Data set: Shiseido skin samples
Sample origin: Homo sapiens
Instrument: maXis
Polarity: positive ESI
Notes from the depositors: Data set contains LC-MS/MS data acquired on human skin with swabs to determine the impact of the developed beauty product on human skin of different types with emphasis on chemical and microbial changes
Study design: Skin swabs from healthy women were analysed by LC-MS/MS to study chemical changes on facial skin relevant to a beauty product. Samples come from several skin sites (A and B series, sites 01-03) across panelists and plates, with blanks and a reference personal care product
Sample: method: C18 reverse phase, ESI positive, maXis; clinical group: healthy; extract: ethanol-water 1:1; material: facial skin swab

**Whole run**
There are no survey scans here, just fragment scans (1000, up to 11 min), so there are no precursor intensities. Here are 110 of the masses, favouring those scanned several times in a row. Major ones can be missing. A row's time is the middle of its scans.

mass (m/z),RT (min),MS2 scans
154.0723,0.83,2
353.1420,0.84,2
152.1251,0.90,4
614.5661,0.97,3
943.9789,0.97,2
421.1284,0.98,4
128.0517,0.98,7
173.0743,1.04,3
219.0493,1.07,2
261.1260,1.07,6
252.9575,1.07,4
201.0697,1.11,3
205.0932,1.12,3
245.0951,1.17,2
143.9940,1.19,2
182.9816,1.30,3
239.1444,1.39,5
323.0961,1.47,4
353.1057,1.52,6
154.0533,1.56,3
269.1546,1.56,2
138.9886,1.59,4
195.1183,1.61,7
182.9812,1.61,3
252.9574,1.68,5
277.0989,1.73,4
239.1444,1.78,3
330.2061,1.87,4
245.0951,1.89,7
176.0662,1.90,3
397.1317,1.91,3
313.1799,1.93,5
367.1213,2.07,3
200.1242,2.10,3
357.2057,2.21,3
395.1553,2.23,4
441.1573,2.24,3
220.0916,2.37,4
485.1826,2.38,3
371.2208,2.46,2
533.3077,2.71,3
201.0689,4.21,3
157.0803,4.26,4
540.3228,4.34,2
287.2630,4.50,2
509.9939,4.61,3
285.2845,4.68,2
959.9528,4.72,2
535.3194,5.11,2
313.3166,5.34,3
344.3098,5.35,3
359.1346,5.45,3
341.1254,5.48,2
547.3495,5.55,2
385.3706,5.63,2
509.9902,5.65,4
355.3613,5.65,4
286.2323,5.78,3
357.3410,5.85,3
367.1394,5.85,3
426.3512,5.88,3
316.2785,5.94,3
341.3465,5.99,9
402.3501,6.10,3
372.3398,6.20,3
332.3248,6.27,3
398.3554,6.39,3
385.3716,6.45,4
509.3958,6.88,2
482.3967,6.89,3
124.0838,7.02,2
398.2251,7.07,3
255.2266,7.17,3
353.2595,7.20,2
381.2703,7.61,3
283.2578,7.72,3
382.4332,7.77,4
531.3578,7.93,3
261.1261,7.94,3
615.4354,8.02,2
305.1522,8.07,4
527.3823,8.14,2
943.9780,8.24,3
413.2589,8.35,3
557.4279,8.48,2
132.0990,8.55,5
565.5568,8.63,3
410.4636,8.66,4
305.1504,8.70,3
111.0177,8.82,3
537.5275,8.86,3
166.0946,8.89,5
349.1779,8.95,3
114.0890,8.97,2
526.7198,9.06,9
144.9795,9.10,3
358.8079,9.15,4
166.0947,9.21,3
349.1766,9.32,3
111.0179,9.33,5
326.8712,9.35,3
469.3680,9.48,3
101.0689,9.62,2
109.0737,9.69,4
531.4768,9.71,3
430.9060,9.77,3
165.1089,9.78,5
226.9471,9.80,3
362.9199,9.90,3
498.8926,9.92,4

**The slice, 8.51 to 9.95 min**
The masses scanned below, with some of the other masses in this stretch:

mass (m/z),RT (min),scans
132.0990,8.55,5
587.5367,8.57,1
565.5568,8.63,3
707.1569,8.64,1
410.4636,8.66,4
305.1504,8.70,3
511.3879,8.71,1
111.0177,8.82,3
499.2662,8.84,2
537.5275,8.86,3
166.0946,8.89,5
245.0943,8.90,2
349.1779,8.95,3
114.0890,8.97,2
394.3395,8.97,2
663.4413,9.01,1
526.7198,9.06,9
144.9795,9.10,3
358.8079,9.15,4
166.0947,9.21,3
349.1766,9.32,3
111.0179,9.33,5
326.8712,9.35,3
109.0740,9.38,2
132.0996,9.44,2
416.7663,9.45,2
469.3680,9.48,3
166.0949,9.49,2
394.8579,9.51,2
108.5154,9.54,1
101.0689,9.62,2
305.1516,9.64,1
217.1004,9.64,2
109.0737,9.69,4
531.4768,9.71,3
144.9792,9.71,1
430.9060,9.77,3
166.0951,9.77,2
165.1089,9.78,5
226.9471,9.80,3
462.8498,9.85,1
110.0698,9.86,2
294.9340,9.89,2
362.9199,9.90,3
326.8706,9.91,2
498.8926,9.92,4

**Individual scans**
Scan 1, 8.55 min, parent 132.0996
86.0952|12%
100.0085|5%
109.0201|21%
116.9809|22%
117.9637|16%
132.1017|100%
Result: Mass differences fit CH2O2 to 86.0952. Small ions: 86.0952 C5H12N+. Often a marker: 86.0952 (leucine or isoleucine immonium); isomers are possible. Formula: undetermined. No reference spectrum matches.

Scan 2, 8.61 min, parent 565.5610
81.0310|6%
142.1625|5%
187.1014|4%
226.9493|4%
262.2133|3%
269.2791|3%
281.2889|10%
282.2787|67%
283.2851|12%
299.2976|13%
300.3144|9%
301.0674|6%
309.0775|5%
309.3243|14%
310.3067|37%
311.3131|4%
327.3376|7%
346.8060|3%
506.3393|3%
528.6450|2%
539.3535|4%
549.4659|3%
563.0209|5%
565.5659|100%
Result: Likely N-[2-(hexadecanoylamino)ethyl]octadecanamide, CCCCCCCCCCCCCCCCCC(=O)NCCNC(=O)CCCCCCCCCCCCCCC or a close isomer (C36H72N2O2, [M+H]+). (p = 0.74). Likely class: Fatty Acyls.
Peak formulas, by exact mass:
  565.5659: C36H73N2O2+ (precursor)
  327.3376: C20H43N2O+
  309.3243: C20H41N2+
  299.2976: C19H39O2+
  282.2787: C18H36NO+

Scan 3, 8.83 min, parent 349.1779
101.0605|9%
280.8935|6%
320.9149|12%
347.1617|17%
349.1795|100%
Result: Best ion formula, uncertain: C21H26NaO3+.

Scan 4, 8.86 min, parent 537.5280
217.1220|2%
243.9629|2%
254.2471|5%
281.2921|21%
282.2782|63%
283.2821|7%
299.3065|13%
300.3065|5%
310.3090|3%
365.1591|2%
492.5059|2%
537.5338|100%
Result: Tentatively N-[2-(hexadecanoylamino)ethyl]hexadecanamide, CCCCCCCCCCCCCCCC(=O)NCCNC(=O)CCCCCCCCCCCCCCC or a related isomer (C34H68N2O2, [M+H]+). (p = 0.65). Likely class: Fatty Acyls.
Peak formulas, by exact mass:
  537.5338: C34H69N2O2+ (precursor)
  310.3090: C20H40NO+
  299.3065: C18H39N2O+
  282.2782: C18H36NO+
  281.2921: C18H37N2+
  254.2471: C16H32NO+

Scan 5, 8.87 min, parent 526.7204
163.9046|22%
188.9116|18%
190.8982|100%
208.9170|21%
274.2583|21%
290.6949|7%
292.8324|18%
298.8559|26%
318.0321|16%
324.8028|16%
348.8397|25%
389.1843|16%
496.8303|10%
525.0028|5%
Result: Reads as inorganic or metal-containing ion. A better scan would help confirm this. (p = 0.53)

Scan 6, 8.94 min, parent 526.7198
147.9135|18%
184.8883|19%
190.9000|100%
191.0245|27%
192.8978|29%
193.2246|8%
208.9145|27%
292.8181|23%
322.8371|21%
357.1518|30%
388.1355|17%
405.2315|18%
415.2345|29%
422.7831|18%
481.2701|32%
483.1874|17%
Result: Reads as inorganic or metal-containing ion. A better scan would help confirm this. (p = 0.58)

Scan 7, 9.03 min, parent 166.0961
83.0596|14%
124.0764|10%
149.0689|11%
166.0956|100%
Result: Best ion formula, uncertain: C8H12N3O+. A better scan would help confirm this. (p = 0.75).
Peak formulas, by exact mass:
  124.0764: C7H10NO+ (CH2N2 lost)
  83.0596: C4H7N2+ (C4H5NO lost)

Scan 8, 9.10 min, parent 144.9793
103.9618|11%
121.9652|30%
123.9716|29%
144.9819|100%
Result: Reads as inorganic or metal-containing ion. A better scan would help confirm this. (p = 0.69)

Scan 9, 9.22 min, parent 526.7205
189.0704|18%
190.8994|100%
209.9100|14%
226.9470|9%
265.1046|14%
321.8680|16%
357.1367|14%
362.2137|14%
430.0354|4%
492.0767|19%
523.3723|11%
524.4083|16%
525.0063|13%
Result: Reads as inorganic or metal-containing ion. A better scan would help confirm this. (p = 0.60)

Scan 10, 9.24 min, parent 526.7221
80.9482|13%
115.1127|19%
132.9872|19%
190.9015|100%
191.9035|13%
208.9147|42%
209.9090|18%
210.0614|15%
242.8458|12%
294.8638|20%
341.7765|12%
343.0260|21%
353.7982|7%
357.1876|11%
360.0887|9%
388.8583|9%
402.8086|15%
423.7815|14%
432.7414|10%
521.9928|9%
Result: Reads as inorganic or metal-containing ion. A better scan would help confirm this. (p = 0.63)

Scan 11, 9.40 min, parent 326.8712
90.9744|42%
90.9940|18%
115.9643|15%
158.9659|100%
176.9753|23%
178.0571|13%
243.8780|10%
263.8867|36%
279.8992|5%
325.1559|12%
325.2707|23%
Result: Reads as inorganic or metal-containing ion. A better scan would help confirm this. (p = 0.75)

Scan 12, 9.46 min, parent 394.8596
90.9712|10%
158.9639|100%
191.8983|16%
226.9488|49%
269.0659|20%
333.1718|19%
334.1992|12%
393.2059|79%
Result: Likely salt cluster ion: C3H7O8Cl2Na5K+. A better scan would help confirm this. (p = 0.91)

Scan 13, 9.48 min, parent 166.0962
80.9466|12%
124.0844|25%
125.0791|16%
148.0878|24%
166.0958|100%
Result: Likely formula C8H11N3O ([M+H]+, ion C8H12N3O+).

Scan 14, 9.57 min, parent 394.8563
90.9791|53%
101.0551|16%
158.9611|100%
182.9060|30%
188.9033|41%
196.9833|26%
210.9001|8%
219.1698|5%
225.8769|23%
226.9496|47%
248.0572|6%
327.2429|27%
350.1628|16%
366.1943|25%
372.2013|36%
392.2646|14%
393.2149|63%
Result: Reads as inorganic or metal-containing ion. A better scan would help confirm this. (p = 0.73)

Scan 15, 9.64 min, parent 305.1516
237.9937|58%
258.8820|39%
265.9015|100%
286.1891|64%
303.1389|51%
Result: Best ion formula, uncertain: C16H22ClN4+.

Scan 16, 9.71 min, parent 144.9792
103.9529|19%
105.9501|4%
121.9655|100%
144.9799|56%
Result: Reads as inorganic or metal-containing ion. A better scan would help confirm this. (p = 0.73)

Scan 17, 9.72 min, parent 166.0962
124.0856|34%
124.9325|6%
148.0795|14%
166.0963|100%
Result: Likely formula C8H11N3O ([M+H]+, ion C8H12N3O+). A better scan would help confirm this. (p = 0.79).
Chance of each structure for C8H11N3O [M+H]+:
  7% N-(2,4-diaminophenyl)acetamide, CC(=O)Nc1ccc(N)cc1N
  5% CC(=O)Nc1nc(N)ccc1C (in silico)
  88% not listed
Peak formulas, by exact mass:
  166.0963: C8H12N3O+ (precursor)
  124.0856: C6H10N3+ (C2H2O lost)

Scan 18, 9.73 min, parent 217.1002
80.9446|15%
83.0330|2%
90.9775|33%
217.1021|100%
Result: Reads as inorganic or metal-containing ion. A better scan would help confirm this. (p = 0.78)

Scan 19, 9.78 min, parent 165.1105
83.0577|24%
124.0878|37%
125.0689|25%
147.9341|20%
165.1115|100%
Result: Best ion formula, uncertain: C6H14N4Na+. A better scan would help confirm this. (p = 0.80).
Peak formulas, by exact mass:
  165.1115: C6H14N4Na+ (precursor)
  124.0878: C6H10N3+
  83.0577: C2H8N2Na+ (C4H6N2 lost)

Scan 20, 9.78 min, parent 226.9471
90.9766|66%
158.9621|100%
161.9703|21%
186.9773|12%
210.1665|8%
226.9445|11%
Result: Reads as inorganic or metal-containing ion. A better scan would help confirm this. (p = 0.71)

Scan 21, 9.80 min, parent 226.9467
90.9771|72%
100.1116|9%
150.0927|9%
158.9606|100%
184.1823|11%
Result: Reads as inorganic or metal-containing ion. A better scan would help confirm this. (p = 0.58)

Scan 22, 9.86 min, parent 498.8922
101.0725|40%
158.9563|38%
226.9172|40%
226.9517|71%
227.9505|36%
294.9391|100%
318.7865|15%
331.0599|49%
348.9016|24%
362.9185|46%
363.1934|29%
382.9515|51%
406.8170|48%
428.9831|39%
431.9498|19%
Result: Reads as inorganic or metal-containing ion. A better scan would help confirm this. (p = 0.78)

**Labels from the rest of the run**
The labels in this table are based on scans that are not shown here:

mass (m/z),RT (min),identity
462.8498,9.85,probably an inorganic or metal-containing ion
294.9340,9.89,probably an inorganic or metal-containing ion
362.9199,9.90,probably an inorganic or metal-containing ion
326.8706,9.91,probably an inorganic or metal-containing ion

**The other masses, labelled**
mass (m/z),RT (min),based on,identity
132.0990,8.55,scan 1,unknown
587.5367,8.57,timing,"probably [M+Na]+ of the molecule that gives 565.5568 (likely N-[2-(hexadecanoylamino)ethyl]octadecanamide or an isomer), usually a lab contaminant"
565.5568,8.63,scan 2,"likely N-[2-(hexadecanoylamino)ethyl]octadecanamide or an isomer, C36H72N2O2 [M+H]+, usually a lab contaminant"
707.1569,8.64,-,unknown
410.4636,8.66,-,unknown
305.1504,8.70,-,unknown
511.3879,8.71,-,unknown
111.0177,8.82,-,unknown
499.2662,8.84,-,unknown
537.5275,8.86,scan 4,"tentatively N-[2-(hexadecanoylamino)ethyl]hexadecanamide or an isomer, C34H68N2O2 [M+H]+, usually a lab contaminant"
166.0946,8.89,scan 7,tentatively C8H12N3O+
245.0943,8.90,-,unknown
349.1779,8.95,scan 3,tentatively C21H26NaO3+
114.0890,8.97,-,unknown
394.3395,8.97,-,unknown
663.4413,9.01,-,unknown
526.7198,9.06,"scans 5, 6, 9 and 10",probably an inorganic or metal-containing ion
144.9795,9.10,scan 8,probably an inorganic or metal-containing ion
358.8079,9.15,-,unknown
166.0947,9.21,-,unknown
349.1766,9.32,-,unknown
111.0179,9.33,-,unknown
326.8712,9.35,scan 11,probably an inorganic or metal-containing ion
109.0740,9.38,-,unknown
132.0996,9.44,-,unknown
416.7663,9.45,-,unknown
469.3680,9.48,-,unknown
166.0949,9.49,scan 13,probably C8H11N3O [M+H]+
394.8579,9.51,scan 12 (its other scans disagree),probably a salt cluster ion
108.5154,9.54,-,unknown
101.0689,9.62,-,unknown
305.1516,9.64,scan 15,tentatively C16H22ClN4+
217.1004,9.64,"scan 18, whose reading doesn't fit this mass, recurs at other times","unknown (perhaps background, or a peak's tail)"
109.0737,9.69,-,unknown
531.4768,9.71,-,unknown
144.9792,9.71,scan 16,probably an inorganic or metal-containing ion
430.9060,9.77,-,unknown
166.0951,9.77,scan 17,probably C8H11N3O [M+H]+
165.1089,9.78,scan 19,tentatively C6H14N4Na+
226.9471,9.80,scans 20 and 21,probably an inorganic or metal-containing ion
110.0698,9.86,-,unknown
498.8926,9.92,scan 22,probably an inorganic or metal-containing ion

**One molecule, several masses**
- At 8.63 min, 2 masses probably come from one molecule, likely N-[2-(hexadecanoylamino)ethyl]octadecanamide or an isomer (C36H72N2O2), usually a lab contaminant: 565.5568 [M+H]+ and 587.5367 [M+Na]+.